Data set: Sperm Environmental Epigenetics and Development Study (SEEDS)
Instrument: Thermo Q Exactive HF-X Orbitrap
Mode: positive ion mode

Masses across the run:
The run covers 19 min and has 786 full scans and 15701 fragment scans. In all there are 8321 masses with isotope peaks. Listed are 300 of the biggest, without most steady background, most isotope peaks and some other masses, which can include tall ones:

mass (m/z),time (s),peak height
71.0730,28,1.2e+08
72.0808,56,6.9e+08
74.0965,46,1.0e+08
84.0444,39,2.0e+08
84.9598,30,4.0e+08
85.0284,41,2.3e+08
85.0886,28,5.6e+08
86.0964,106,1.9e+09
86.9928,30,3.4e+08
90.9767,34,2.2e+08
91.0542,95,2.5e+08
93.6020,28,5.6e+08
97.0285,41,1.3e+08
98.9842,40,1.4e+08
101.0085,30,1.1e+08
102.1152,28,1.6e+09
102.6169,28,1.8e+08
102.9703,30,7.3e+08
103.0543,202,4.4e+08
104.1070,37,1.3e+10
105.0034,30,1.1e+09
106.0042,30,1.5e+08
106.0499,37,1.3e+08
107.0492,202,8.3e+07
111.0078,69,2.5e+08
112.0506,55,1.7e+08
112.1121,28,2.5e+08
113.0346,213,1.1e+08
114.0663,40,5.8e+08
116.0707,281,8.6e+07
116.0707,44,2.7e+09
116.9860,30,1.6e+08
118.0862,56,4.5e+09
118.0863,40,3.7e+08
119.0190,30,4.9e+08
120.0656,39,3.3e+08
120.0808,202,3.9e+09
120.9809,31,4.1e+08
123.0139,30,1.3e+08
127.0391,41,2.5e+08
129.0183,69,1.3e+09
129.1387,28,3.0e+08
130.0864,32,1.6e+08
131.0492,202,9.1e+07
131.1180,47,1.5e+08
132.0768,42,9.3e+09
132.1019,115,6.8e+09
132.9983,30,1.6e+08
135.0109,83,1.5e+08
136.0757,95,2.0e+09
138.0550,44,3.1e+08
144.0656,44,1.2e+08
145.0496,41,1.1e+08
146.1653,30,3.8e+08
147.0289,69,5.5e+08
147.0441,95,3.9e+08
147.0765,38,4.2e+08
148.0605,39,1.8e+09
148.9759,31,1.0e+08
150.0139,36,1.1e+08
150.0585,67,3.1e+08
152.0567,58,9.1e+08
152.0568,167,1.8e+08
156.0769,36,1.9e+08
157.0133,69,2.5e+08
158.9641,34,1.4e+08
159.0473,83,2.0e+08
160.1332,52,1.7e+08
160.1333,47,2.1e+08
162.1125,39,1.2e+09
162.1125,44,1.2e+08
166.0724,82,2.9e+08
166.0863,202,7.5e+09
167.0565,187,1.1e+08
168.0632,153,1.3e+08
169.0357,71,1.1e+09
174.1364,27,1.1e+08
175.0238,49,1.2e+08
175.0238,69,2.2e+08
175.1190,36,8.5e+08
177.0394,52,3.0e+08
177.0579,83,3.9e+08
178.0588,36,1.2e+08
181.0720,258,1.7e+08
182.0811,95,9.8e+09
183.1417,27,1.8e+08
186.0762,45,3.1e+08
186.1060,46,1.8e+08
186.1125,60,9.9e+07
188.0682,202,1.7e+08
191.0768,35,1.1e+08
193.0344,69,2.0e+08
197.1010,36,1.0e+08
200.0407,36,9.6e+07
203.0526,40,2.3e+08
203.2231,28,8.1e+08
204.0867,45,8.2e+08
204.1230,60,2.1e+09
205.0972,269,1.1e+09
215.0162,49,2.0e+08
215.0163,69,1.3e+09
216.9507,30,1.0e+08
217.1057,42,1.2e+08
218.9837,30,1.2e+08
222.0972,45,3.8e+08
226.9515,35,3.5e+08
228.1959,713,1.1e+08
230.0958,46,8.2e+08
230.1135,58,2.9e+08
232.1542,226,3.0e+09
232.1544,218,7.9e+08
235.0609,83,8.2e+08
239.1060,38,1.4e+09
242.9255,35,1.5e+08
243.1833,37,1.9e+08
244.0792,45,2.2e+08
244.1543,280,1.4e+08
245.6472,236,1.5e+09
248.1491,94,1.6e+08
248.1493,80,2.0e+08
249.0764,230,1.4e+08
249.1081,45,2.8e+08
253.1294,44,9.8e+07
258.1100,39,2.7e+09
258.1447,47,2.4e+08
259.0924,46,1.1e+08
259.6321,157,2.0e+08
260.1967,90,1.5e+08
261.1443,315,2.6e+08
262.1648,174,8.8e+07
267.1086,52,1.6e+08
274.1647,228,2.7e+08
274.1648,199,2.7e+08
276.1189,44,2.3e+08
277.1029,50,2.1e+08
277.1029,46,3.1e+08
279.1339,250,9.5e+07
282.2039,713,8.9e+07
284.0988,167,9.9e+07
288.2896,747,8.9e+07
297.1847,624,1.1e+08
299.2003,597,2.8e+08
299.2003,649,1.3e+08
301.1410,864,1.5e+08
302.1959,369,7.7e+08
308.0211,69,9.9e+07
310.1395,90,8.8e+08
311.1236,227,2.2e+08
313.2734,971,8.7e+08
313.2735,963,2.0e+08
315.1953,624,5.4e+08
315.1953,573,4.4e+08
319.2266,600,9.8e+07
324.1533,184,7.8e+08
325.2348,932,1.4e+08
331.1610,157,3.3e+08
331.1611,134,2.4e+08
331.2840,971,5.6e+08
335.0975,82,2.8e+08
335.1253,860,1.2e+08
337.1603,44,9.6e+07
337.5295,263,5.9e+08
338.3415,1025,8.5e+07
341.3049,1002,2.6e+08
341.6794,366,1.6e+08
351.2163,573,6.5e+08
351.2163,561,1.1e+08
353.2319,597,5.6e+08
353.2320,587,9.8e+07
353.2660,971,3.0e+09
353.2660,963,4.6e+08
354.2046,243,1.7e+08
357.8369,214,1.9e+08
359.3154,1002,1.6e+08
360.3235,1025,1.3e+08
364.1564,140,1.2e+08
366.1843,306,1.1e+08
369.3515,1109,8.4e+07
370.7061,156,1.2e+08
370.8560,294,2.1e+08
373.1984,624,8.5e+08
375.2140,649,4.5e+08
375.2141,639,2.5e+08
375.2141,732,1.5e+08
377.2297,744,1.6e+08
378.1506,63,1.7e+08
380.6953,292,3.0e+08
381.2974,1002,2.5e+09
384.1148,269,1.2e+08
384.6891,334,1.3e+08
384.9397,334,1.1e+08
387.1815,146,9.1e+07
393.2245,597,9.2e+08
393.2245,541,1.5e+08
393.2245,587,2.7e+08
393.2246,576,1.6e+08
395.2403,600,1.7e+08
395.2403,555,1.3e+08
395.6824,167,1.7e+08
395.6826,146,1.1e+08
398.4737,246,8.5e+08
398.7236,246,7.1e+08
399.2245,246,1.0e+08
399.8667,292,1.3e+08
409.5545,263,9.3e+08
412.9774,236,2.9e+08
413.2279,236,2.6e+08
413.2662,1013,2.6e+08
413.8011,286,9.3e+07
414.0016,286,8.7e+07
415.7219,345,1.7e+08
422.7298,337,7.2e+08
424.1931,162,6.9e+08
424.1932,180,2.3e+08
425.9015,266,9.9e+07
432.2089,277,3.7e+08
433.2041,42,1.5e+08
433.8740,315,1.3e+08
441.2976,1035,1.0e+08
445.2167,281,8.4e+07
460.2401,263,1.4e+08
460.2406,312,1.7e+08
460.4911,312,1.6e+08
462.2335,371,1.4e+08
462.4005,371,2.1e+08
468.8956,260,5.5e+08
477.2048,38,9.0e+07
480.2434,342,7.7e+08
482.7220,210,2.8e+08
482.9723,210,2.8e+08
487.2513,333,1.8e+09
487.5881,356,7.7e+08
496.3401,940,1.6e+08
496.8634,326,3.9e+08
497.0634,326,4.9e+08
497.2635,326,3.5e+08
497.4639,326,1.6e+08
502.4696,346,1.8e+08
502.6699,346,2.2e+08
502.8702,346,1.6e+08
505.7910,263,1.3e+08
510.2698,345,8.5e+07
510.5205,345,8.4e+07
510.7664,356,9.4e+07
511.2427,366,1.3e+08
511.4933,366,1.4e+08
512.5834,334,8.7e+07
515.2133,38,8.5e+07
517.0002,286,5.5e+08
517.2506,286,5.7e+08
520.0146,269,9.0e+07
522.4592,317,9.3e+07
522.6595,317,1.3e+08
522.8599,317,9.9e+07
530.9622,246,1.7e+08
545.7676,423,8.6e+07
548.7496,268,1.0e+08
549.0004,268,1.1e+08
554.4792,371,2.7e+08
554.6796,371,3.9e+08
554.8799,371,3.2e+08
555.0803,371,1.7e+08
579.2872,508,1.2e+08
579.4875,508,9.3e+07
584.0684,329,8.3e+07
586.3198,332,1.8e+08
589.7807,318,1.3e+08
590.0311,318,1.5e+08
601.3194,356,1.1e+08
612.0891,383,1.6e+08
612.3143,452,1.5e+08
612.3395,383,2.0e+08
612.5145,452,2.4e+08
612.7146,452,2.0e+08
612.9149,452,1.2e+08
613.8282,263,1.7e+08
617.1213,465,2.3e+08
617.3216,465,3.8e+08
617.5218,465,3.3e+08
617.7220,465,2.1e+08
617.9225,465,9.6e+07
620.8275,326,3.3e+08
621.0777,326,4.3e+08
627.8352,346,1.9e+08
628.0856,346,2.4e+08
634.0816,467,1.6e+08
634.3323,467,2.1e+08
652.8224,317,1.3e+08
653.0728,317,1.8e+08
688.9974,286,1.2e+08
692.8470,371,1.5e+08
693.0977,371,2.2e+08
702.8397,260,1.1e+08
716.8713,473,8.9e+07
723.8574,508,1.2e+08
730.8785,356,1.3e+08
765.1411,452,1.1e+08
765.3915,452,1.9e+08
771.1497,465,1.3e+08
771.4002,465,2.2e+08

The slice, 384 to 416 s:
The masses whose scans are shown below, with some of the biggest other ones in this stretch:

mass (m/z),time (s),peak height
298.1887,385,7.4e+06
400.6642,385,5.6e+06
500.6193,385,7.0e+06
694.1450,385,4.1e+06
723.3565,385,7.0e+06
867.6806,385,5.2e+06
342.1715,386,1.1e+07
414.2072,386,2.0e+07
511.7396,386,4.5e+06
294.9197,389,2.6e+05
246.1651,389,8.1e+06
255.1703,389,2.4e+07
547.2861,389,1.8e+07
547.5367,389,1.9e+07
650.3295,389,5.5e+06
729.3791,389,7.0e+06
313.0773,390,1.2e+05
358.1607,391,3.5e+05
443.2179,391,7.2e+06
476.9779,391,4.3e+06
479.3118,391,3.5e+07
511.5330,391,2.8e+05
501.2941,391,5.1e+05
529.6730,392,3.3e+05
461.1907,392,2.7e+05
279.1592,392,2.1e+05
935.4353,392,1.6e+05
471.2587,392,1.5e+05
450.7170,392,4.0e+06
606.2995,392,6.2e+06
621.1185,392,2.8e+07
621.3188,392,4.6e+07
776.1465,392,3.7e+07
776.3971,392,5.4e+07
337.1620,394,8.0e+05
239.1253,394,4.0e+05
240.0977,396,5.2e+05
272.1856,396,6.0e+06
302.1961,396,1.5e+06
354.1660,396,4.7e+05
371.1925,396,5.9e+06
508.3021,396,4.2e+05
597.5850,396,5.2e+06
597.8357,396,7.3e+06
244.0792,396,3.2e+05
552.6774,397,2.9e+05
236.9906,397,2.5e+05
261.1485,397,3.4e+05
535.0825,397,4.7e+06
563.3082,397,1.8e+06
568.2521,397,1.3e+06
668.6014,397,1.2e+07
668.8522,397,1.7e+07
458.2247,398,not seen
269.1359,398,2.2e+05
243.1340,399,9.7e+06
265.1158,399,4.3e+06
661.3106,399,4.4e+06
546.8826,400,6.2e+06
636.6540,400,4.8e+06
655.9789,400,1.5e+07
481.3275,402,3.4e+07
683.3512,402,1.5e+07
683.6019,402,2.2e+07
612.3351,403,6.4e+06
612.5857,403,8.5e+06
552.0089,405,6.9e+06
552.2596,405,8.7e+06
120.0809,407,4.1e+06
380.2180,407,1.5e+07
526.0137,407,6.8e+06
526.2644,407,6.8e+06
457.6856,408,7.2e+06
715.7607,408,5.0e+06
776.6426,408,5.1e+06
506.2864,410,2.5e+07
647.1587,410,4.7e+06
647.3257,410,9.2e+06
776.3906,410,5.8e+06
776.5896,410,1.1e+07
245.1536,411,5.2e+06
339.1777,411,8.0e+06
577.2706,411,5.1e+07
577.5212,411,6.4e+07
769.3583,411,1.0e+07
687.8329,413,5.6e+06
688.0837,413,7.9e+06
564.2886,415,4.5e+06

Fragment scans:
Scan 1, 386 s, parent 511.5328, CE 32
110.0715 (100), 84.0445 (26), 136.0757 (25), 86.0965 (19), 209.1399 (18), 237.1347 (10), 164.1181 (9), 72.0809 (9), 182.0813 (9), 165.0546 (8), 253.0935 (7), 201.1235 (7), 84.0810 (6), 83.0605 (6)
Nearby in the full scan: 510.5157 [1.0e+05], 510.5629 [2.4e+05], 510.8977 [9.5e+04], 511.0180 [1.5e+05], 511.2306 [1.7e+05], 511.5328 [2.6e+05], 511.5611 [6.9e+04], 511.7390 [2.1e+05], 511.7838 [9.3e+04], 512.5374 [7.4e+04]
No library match. No formula scored well. Fragments with one fitting formula: 164.1181 C9H14N3+, 136.0757 C8H10NO+, 110.0715 C5H8N3+, 86.0965 C5H12N+, 84.0810 C5H10N+, 84.0445 C4H6NO+, 83.0605 C4H7N2+, 72.0809 C4H10N+. Commonly read as 136.0757 (tyrosine immonium), 110.0715 (histidine immonium), 86.0965 (leucine or isoleucine immonium), though other structures fit. The spectrum may be mixed.

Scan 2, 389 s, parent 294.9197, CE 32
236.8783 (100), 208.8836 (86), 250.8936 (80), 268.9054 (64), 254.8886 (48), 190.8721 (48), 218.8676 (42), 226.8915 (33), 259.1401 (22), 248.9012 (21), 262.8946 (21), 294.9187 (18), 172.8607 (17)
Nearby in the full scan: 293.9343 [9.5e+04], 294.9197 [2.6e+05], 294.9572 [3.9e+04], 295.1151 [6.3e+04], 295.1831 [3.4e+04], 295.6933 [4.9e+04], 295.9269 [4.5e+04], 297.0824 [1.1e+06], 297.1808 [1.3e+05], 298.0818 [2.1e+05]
Reads as inorganic or metal-containing ion. Estimated probability 0.80.

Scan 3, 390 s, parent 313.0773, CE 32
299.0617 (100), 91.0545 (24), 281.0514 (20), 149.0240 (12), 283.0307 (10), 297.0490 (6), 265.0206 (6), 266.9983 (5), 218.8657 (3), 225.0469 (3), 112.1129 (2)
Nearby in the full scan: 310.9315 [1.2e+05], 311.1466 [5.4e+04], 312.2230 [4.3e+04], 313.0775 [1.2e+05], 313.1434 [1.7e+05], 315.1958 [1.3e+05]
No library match. No formula scored well. Fragments with one fitting formula: 91.0545 C7H7+. Commonly read as 91.0545 (benzyl or tropylium), though other structures fit. The spectrum may be mixed.

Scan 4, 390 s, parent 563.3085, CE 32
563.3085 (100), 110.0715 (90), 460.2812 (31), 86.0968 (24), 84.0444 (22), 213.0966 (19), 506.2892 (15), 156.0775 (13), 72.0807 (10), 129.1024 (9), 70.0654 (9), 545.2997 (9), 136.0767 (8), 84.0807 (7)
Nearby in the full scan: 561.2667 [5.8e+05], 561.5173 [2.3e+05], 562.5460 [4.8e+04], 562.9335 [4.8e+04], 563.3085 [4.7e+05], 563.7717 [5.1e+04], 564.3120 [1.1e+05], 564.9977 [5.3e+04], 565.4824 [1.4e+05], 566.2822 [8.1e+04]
Best ion formula, uncertain: C28H43N4O8+. This ion alone may not settle the call. Estimated probability 0.61.
Peak formulas, by exact mass: 70.0654 C4H8N+ | 72.0807 C4H10N+ | 84.0444 C4H6NO+ | 84.0807 C5H10N+ | 86.0968 C5H12N+ | 110.0715 C5H8N3+ | 129.1024 C6H13N2O+ | 136.0767 C8H10NO+ | 156.0775 C6H10N3O2+ | 213.0966 C7H17O7+ | 460.2812 C25H38N3O5+ | 563.3085 precursor

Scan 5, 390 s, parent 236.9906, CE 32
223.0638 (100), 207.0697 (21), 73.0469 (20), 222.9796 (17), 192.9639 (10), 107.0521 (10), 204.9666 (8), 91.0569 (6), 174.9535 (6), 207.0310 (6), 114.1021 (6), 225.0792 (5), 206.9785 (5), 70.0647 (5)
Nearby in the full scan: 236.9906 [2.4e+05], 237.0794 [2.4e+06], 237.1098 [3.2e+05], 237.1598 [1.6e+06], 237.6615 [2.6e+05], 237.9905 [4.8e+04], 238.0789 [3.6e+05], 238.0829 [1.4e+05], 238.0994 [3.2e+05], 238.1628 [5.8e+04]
Reads as siloxane background ion. Estimated probability 0.95. The spectrum may be mixed.

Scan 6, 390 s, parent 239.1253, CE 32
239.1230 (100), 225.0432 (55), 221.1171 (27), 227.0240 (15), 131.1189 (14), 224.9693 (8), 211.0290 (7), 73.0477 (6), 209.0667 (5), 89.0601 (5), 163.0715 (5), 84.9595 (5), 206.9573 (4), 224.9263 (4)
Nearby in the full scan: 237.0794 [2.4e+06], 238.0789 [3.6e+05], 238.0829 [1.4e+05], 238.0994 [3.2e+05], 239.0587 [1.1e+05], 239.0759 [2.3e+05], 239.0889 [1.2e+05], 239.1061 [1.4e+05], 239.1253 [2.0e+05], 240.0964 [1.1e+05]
Reads as siloxane background ion. A better scan would help confirm this. Estimated probability 0.93. The spectrum may be mixed.

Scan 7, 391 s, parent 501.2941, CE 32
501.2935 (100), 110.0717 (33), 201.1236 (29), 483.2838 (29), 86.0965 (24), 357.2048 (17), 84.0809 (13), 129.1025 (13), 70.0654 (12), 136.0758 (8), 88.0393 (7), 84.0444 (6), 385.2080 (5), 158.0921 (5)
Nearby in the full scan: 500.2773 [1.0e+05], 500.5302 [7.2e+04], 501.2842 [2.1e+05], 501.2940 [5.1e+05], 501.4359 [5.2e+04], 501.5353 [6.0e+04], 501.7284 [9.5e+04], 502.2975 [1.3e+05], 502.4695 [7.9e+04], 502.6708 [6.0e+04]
Ion formula C26H42N2NaO6+; adduct and structure open. This ion alone may not settle the call. Estimated probability 0.95.
Peak formulas, by exact mass: 70.0654 C4H8N+ | 84.0444 C4H6NO+ | 84.0809 C5H10N+ | 86.0965 C5H12N+ | 88.0393 C3H6NO2+ | 129.1025 C6H13N2O+ | 136.0758 C8H10NO+ | 201.1236 C9H17N2O3+ | 357.2048 C20H30NaO4+ | 483.2838 C26H40N2NaO5+ | 501.2935 precursor

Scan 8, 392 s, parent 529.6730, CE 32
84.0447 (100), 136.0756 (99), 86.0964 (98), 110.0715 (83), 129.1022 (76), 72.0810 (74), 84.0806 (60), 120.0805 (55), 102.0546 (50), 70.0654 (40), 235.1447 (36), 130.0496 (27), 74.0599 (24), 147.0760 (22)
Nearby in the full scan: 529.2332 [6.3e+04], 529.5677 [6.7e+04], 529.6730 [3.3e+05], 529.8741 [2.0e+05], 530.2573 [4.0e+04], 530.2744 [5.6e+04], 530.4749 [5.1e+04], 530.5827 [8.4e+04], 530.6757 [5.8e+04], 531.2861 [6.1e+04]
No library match. No formula scored well. Fragments with one fitting formula: 147.0760 C5H11N2O3+, 136.0756 C8H10NO+, 130.0496 C5H8NO3+, 129.1022 C6H13N2O+, 120.0805 C8H10N+, 110.0715 C5H8N3+, 102.0546 C4H8NO2+, 86.0964 C5H12N+, 84.0806 C5H10N+, 84.0447 C4H6NO+, 74.0599 C3H8NO+, 72.0810 C4H10N+, 70.0654 C4H8N+. Commonly read as 136.0756 (tyrosine immonium), 120.0805 (phenylalanine immonium), 110.0715 (histidine immonium), though other structures fit. The spectrum may be mixed.

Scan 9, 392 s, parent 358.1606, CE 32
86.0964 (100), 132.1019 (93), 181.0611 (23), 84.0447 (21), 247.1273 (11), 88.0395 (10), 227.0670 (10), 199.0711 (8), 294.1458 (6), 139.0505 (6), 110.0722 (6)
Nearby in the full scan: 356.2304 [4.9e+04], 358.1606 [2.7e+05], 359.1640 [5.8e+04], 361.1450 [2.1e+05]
Ion C15H24N3O7+, likely [M+H]+ of C15H23N3O7; structure open. Estimated probability 0.91.
Candidates for C15H23N3O7 [M+H]+, with the chance of each: CCC(C)C(NC(=O)C(CC(=O)O)NC(=O)C1CCC(=O)N1)C(=O)O (in silico) (0.14) | other (0.86)
Peak formulas, by exact mass: 84.0447 C4H6NO+ | 86.0964 C5H12N+ | 88.0395 C3H6NO2+ | 110.0722 C5H8N3+ | 132.1019 C6H14NO2+ | 139.0505 C6H7N2O2+ | 181.0611 C8H9N2O3+ | 199.0711 C8H11N2O4+ | 227.0670 C9H11N2O5+ | 294.1458 C14H20N3O4+

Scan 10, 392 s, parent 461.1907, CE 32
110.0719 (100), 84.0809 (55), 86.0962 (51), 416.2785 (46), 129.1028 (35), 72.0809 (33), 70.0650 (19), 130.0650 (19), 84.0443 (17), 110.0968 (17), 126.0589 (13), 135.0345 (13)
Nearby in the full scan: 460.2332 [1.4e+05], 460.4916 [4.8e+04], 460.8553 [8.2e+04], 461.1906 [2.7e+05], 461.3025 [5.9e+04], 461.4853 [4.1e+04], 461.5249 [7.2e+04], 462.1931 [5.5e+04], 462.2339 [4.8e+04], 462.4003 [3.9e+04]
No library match. Candidate ion formulas, none certain: C17H30N6O7P+ 0.13. Fragments with one fitting formula: 130.0650 C9H8N+, 129.1028 C6H13N2O+, 110.0968 C7H12N+, 86.0962 C5H12N+, 84.0809 C5H10N+, 84.0443 C4H6NO+, 72.0809 C4H10N+, 70.0650 C4H8N+. Commonly read as 130.0650 (indole methylene), 86.0962 (leucine or isoleucine immonium), 84.0809 (lysine or pipecolate immonium), though other structures fit. The spectrum may be mixed.

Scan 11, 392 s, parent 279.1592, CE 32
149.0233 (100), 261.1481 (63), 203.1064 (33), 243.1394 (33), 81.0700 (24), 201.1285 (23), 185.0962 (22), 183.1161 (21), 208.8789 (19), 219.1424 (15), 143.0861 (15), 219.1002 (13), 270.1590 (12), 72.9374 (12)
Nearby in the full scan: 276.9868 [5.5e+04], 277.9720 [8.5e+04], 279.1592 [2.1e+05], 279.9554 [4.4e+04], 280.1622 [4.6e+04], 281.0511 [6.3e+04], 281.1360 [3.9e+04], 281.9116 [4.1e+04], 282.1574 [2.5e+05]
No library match. Candidate ion formulas, none certain: C16H23O4+ 0.93. Top candidate: [M+H]+ of C16H22O4. If C16H23O4+: peaks explained: 261.1481 C16H21O3+, 203.1064 C13H15O2+, 201.1285 C14H17O+, 185.0962 C13H13O+, 183.1161 C14H15+, 149.0233 C8H5O3+, 143.0861 C11H11+, 81.0700 C6H9+. Neutral losses: H2O to 261.1481, 2 H2O to 243.1394.

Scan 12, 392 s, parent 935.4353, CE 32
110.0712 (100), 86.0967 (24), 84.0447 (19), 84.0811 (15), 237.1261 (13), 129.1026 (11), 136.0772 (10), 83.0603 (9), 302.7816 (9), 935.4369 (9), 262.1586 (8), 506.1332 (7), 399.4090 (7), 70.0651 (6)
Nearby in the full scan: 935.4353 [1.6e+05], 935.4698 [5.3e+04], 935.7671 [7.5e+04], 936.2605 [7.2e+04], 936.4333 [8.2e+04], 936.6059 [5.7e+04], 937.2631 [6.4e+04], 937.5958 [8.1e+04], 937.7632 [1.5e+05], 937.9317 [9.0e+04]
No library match. No formula scored well. Fragments with one fitting formula: 129.1026 C6H13N2O+, 110.0712 C5H8N3+, 86.0967 C5H12N+, 84.0811 C5H10N+, 84.0447 C4H6NO+, 83.0603 C4H7N2+, 70.0651 C4H8N+. Commonly read as 110.0712 (histidine immonium), 86.0967 (leucine or isoleucine immonium), 84.0447 (glutamate or glutamine fragment), though other structures fit.

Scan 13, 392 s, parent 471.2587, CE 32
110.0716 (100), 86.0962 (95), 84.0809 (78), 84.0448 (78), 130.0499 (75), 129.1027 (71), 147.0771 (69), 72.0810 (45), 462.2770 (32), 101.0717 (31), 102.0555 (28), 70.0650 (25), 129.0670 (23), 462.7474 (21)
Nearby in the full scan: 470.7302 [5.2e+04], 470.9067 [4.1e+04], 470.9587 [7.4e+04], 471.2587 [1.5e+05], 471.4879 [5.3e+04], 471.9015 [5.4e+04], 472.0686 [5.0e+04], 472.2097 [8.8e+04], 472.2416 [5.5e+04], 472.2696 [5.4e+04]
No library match. No formula scored well. Fragments with one fitting formula: 147.0771 C5H11N2O3+, 130.0499 C5H8NO3+, 129.1027 C6H13N2O+, 110.0716 C5H8N3+, 102.0555 C4H8NO2+, 86.0962 C5H12N+, 84.0809 C5H10N+, 84.0448 C4H6NO+, 72.0810 C4H10N+, 70.0650 C4H8N+. Commonly read as 110.0716 (histidine immonium), 86.0962 (leucine or isoleucine immonium), 84.0809 (lysine or pipecolate immonium), though other structures fit. The spectrum may be mixed.

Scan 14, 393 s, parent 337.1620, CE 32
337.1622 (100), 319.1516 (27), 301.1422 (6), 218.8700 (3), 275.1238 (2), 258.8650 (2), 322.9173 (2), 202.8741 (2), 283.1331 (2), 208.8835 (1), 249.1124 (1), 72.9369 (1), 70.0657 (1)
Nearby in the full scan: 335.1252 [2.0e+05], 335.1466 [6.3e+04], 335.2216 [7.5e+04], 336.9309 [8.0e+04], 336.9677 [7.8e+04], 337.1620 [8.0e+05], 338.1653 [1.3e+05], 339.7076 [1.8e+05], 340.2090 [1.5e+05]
Ion C16H26NaO6+, likely [M+Na]+ of C16H26O6; structure open. Estimated probability 0.74.
Peak formulas, by exact mass: 249.1124 C14H17O4+ | 319.1516 C16H24NaO5+ | 337.1622 precursor

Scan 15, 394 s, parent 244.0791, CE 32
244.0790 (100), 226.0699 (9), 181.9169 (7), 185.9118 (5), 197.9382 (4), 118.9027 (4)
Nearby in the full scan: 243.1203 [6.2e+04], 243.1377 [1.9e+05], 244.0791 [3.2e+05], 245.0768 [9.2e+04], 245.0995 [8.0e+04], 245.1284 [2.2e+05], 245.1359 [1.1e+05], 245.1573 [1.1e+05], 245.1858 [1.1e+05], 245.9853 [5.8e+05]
Ion formula C8H15NNaO6+; adduct and structure open. A better scan would help confirm this.

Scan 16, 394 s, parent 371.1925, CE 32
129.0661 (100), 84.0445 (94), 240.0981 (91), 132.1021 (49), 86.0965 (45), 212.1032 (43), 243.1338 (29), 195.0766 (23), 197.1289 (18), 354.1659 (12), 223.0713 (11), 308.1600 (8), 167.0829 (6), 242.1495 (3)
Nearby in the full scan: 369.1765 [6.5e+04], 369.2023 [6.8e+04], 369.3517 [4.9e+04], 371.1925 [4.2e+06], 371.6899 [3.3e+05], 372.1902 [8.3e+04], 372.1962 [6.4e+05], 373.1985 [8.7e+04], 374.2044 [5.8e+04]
Ion C16H27N4O6+, likely [M+H]+ of C16H26N4O6; structure open. Estimated probability 0.82.
Candidates for C16H26N4O6 [M+H]+, with the chance of each: CC(C)CC(NC(=O)C(CCC(N)=O)NC(=O)C1CCC(=O)N1)C(=O)O (in silico) (0.09) | CCC(C)C(NC(=O)C(CCC(N)=O)NC(=O)C1CCC(=O)N1)C(=O)O (in silico) (0.03) | other (0.88)
Peak formulas, by exact mass: 84.0445 C4H6NO+ | 86.0965 C5H12N+ | 129.0661 C5H9N2O2+ | 132.1021 C6H14NO2+ | 195.0766 C9H11N2O3+ | 197.1289 C10H17N2O2+ | 212.1032 C9H14N3O3+ | 223.0713 C10H11N2O4+ | 240.0981 C10H14N3O4+ | 243.1338 C11H19N2O4+ | 308.1600 C15H22N3O4+ | 354.1659 C16H24N3O6+

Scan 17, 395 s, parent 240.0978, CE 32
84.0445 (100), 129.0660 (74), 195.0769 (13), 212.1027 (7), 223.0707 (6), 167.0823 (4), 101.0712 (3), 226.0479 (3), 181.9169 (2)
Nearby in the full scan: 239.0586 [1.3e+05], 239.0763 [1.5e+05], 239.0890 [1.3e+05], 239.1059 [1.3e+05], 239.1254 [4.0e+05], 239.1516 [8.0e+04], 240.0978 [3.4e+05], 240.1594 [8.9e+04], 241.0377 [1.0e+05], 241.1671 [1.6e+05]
Elutes with scan 16, which has this ion among its fragments, so it may be a piece broken off in the ion source. Going by this scan only: Ion formula C10H14N3O4+; adduct and structure open. Estimated probability 0.99. Class: Carboxylic acids and derivatives.
Peak formulas, by exact mass: 84.0445 C4H6NO+ | 129.0660 C5H9N2O2+ | 167.0823 C8H11N2O2+ | 195.0769 C9H11N2O3+ | 212.1027 C9H14N3O3+ | 223.0707 C10H11N2O4+

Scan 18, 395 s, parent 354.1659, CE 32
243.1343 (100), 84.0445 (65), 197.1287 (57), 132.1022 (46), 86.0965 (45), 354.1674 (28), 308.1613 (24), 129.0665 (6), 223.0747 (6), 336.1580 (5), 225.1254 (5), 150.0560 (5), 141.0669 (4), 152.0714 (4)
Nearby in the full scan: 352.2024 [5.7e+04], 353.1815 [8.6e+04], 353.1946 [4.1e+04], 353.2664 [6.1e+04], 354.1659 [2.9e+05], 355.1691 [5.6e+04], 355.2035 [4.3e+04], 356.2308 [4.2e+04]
Comes out with scan 16, and the two masses fit one molecule, C16H26N4O6, as [M+H]+ there and [M+H-NH3]+ here. The ion is then C16H24N3O6+.
Peak formulas, by exact mass: 84.0445 C4H6NO+ | 86.0965 C5H12N+ | 129.0665 C5H9N2O2+ | 132.1022 C6H14NO2+ | 141.0669 C6H9N2O2+ | 150.0560 C8H8NO2+ | 197.1287 C10H17N2O2+ | 223.0747 C15H11O2+ | 243.1343 C11H19N2O4+ | 308.1613 C15H22N3O4+ | 354.1674 precursor

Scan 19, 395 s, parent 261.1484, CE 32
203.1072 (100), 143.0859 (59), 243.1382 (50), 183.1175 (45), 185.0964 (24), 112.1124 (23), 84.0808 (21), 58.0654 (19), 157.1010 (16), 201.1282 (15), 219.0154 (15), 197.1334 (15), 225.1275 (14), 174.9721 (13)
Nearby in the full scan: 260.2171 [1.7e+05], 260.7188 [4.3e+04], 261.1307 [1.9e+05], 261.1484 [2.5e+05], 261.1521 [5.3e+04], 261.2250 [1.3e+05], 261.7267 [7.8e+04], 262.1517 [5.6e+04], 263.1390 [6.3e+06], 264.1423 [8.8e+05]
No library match. No formula scored well. Neutral losses: H2O to 243.1382. Fragments with one fitting formula: 157.1010 C12H13+, 143.0859 C11H11+, 112.1124 C7H14N+, 84.0808 C5H10N+, 58.0654 C3H8N+. Commonly read as 84.0808 (lysine or pipecolate immonium), though other structures fit. The spectrum may be mixed.

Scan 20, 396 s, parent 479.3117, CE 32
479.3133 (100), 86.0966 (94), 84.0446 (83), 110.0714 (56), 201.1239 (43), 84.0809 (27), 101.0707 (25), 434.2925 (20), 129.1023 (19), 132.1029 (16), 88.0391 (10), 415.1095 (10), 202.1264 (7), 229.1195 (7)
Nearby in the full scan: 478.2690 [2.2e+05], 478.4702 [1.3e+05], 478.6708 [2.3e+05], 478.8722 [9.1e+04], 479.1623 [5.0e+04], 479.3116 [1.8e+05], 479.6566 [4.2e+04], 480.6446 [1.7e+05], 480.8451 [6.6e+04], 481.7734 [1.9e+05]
Ion formula C26H43N2O6+; adduct and structure open. A better scan would help confirm this. Estimated probability 0.95. The spectrum may be mixed.
Peak formulas, by exact mass: 84.0446 C4H6NO+ | 84.0809 C5H10N+ | 86.0966 C5H12N+ | 88.0391 C3H6NO2+ | 101.0707 C4H9N2O+ | 129.1023 C6H13N2O+ | 132.1029 C6H14NO2+ | 201.1239 C9H17N2O3+ | 479.3133 precursor

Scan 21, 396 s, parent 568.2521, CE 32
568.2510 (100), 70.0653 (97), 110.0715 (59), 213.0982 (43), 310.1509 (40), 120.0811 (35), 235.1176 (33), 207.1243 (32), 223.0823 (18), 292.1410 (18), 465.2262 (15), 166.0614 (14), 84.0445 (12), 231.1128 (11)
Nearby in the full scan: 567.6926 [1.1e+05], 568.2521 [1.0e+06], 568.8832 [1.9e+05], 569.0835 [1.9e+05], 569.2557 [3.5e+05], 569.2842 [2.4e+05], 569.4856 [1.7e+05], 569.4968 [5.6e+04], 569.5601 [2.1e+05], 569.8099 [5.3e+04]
Ion C27H34N7O7+, likely [M+H]+ of C27H33N7O7; structure open. Estimated probability 0.97. Class: Polypeptides.
Candidates for C27H33N7O7 [M+H]+, with the chance of each: O=C(O)CNC(=O)C(Cc1cnc[nH]1)NC(=O)C1CCCN1C(=O)C(Cc1ccccc1)NC(=O)C1CCC(=O)N1 (in silico) (0.22) | other (0.78)
Peak formulas, by exact mass: 70.0653 C4H8N+ | 84.0445 C4H6NO+ | 110.0715 C5H8N3+ | 120.0811 C8H10N+ | 166.0614 C7H8N3O2+ | 207.1243 C10H15N4O+ | 213.0982 C8H13N4O3+ | 231.1128 C13H15N2O2+ | 235.1176 C10H19O6+ | 292.1410 C13H18N5O3+ | 310.1509 C13H20N5O4+ | 568.2510 precursor

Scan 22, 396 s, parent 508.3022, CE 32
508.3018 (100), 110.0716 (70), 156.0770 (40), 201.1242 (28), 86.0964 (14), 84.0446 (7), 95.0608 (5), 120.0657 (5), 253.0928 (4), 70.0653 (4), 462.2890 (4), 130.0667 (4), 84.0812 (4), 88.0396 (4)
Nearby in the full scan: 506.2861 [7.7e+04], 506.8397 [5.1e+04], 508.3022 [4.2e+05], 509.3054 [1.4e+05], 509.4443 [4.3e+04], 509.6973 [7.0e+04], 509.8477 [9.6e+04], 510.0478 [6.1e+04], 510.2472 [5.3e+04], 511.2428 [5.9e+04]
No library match. Candidate ion formulas, none certain: C26H42N3O7+ 0.45. Fragments with one fitting formula: 156.0770 C6H10N3O2+, 120.0657 C4H10NO3+, 110.0716 C5H8N3+, 95.0608 C5H7N2+, 88.0396 C3H6NO2+, 86.0964 C5H12N+, 84.0812 C5H10N+, 84.0446 C4H6NO+, 70.0653 C4H8N+. Commonly read as 110.0716 (histidine immonium), 86.0964 (leucine or isoleucine immonium), though other structures fit.

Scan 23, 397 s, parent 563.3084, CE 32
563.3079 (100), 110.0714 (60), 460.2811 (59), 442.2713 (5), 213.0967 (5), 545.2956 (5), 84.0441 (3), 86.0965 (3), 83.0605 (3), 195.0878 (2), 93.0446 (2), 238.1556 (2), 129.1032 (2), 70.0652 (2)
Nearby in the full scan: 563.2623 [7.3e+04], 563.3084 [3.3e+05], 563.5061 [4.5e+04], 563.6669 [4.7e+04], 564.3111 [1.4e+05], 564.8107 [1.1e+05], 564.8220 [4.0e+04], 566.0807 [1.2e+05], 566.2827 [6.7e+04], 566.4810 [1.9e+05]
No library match. Candidate ion formulas, none certain: C27H38F3N8O2+ 0.79; C28H43N4O8+ 0.18. Top candidate: [M+H]+ of C27H37F3N8O2. If C27H38F3N8O2+: assigned ions: 545.2956 C27H36F3N8O+, 213.0967 C6H12F3N4O+, 110.0714 C5H8N3+, 86.0965 C5H12N+, 84.0441 C4H6NO+, 83.0605 C4H7N2+.

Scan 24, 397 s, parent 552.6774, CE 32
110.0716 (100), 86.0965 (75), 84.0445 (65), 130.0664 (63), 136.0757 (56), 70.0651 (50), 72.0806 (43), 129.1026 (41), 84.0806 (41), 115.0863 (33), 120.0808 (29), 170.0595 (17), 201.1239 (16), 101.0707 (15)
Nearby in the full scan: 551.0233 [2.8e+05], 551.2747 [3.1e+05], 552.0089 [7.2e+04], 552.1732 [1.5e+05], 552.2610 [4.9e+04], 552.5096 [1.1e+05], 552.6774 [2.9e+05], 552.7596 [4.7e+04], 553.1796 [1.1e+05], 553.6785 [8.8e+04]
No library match. No formula scored well. Fragments with one fitting formula: 136.0757 C8H10NO+, 129.1026 C6H13N2O+, 120.0808 C8H10N+, 115.0863 C5H11N2O+, 110.0716 C5H8N3+, 101.0707 C4H9N2O+, 86.0965 C5H12N+, 84.0806 C5H10N+, 84.0445 C4H6NO+, 72.0806 C4H10N+, 70.0651 C4H8N+. Commonly read as 136.0757 (tyrosine immonium), 120.0808 (phenylalanine immonium), 110.0716 (histidine immonium), though other structures fit. The spectrum may be mixed.

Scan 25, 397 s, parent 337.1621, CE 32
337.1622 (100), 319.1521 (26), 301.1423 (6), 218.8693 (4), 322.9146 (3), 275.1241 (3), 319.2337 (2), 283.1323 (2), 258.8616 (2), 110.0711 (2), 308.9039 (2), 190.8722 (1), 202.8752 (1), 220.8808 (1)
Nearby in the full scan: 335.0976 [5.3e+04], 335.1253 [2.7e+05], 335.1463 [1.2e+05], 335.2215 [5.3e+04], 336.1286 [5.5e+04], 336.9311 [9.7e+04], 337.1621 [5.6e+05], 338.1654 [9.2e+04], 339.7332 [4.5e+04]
Ion C16H26NaO6+, likely [M+Na]+ of C16H26O6; structure open. Estimated probability 0.75.
Peak formulas, by exact mass: 319.1521 C16H24NaO5+ | 337.1622 precursor

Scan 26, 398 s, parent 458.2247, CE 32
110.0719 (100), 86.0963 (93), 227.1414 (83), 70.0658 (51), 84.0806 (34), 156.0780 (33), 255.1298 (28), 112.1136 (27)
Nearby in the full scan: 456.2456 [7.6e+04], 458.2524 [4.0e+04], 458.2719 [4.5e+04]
Ion C19H32N5O8+, likely [M+H]+ of C19H31N5O8; structure open. A better scan would help confirm this. Estimated probability 0.75. The spectrum may be mixed.
Peak formulas, by exact mass: 70.0658 C4H8N+ | 84.0806 C5H10N+ | 86.0963 C5H12N+ | 110.0719 C5H8N3+ | 227.1414 C14H17N3+• | 255.1298 C7H19N4O6+

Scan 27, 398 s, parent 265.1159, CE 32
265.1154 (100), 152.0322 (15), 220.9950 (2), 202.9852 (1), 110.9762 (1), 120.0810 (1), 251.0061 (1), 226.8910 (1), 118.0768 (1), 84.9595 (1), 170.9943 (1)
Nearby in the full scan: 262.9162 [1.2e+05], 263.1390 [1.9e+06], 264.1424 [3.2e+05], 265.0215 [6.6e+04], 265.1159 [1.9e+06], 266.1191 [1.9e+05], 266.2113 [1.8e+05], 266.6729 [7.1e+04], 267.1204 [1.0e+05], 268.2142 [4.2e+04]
Ion C11H18N2NaO4+, likely [M+Na]+ of C11H18N2O4; structure open. Estimated probability 0.87.
Candidates for C11H18N2O4 [M+Na]+, with the chance of each: PyroglutamylIsoleucine, CCC(C)C(NC(=O)C1CCC(=O)N1)C(=O)O (0.07) | Pyroglutamylleucine, CC(C)CC(NC(=O)C1CCC(=O)N1)C(=O)O (0.07) | other (0.86)
Peak formulas, by exact mass: 120.0810 C8H10N+ | 152.0322 C5H7NNaO3+ | 265.1154 precursor

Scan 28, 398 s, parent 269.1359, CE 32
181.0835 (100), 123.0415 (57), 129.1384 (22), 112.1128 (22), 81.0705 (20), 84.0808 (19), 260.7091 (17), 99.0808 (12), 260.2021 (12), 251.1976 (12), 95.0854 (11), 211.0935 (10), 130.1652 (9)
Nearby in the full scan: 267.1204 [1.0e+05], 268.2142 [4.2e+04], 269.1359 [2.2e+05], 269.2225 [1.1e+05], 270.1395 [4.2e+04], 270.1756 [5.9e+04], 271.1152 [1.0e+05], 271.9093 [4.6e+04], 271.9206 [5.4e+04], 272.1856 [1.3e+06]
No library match. No formula scored well. Fragments with one fitting formula: 129.1384 C7H17N2+, 99.0808 C6H11O+, 95.0854 C7H11+, 84.0808 C5H10N+, 81.0705 C6H9+. Commonly read as 84.0808 (lysine or pipecolate immonium), though other structures fit.

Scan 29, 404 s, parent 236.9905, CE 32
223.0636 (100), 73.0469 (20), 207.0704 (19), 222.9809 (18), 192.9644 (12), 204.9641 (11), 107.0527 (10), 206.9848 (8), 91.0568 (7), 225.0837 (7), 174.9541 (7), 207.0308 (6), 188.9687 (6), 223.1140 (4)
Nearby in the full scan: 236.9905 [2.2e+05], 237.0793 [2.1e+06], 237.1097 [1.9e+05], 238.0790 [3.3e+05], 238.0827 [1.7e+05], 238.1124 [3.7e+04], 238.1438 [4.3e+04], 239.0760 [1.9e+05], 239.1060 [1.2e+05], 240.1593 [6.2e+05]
Reads as siloxane background ion. Estimated probability 0.95. The spectrum may be mixed.

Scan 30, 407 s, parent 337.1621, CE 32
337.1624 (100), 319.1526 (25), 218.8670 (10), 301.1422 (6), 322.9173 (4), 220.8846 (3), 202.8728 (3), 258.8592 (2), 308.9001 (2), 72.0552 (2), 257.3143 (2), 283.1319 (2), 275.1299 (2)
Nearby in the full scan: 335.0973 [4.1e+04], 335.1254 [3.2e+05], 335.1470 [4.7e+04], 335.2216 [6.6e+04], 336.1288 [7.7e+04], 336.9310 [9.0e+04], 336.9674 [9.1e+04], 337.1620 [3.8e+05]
Ion C16H26NaO6+, likely [M+Na]+ of C16H26O6; structure open. Estimated probability 0.75.
Peak formulas, by exact mass: 319.1526 C16H24NaO5+ | 337.1624 precursor

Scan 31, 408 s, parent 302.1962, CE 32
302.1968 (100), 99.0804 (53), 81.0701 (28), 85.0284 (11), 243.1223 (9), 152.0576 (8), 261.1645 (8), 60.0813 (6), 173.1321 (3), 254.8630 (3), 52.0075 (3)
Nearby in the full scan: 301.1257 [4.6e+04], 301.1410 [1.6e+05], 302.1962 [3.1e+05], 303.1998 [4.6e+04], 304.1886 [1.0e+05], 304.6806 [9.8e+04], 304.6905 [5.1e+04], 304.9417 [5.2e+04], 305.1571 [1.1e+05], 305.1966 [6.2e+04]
Ion C15H28NO5+, likely [M+H]+ of C15H27NO5; structure open. Estimated probability 0.72.
Peak formulas, by exact mass: 60.0813 C3H10N+ | 81.0701 C6H9+ | 85.0284 C4H5O2+ | 99.0804 C6H11O+ | 173.1321 C13H17+ | 243.1223 C12H19O5+ | 302.1968 precursor

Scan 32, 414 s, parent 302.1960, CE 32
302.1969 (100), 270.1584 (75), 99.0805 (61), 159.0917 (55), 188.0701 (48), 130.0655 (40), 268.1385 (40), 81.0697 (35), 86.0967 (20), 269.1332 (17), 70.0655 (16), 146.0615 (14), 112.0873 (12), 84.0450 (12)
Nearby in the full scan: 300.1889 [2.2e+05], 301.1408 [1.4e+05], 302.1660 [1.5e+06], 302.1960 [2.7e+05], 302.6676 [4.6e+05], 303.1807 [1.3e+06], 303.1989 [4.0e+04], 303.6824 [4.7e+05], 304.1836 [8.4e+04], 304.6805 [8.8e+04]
Ion formula C15H28NO5+; adduct and structure open. A better scan would help confirm this. The spectrum may be mixed.

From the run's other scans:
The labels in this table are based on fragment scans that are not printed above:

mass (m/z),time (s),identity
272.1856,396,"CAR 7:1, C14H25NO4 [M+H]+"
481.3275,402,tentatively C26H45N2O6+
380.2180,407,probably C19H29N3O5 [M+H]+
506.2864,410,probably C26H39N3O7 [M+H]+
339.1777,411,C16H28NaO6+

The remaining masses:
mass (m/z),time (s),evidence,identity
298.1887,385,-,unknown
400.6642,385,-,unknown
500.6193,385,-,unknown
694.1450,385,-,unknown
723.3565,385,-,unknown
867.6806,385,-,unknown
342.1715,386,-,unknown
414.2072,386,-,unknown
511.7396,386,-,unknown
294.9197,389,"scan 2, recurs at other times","probably an inorganic or metal-containing ion (perhaps background, or a peak's tail)"
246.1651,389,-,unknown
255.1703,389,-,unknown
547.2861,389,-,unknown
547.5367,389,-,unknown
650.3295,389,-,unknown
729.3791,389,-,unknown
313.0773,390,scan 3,unknown
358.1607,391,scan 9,probably C15H23N3O7 [M+H]+
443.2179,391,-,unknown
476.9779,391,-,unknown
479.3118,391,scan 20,probably C26H43N2O6+ (the spectrum may be mixed)
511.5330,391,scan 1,unknown
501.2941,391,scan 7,probably C26H42N2NaO6+
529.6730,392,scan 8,unknown
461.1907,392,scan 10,unknown
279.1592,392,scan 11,unknown
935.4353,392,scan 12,unknown
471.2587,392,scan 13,unknown
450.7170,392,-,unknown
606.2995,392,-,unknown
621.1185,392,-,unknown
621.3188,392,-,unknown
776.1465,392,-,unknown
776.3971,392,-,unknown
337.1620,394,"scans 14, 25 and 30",probably C16H26O6 [M+Na]+
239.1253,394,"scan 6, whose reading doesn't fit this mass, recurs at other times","unknown (perhaps background, or a peak's tail)"
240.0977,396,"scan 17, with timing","C10H14N3O4+, probably an in-source fragment of the molecule that gives 371.1925 (C16H26N4O6)"
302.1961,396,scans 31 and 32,probably C15H27NO5 [M+H]+
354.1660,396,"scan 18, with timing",probably [M+H-NH3]+ of the molecule that gives 371.1925 (C16H26N4O6)
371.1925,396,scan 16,probably C16H26N4O6 [M+H]+
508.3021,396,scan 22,unknown
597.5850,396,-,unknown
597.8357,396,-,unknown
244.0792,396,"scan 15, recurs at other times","probably C8H15NNaO6+ (perhaps background, or a peak's tail)"
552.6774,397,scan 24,unknown
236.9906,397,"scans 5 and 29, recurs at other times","probably a siloxane background ion (perhaps background, or a peak's tail)"
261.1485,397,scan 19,unknown
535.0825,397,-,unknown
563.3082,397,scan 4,tentatively C28H43N4O8+
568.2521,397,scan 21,probably C27H33N7O7 [M+H]+
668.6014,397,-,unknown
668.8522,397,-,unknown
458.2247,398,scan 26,"probably C19H31N5O8 [M+H]+ (the spectrum may be mixed) (not in the survey scan, so doubtful)"
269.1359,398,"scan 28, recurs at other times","unknown (perhaps background, or a peak's tail)"
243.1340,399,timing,probably [M+H]+ of the molecule that gives 265.1158 (C11H18N2O4)
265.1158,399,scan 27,probably C11H18N2O4 [M+Na]+
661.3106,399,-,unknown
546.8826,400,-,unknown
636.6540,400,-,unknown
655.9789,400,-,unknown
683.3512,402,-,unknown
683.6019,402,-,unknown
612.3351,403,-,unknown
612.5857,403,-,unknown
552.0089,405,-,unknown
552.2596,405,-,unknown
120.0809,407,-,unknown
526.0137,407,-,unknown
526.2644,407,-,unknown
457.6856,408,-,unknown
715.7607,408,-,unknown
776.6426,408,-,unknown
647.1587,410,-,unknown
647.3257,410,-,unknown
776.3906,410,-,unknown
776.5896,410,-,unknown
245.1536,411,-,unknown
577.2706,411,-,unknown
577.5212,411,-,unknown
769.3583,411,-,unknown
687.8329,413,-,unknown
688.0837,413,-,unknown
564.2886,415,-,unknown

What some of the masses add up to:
- At 396 s, 3 masses probably come from one molecule, C16H26N4O6: 371.1925 [M+H]+, 354.1660 [M+H-NH3]+ and 240.0977 fragment.
- At 399 s, 2 masses probably come from one molecule, C11H18N2O4: 265.1158 [M+Na]+ and 243.1340 [M+H]+.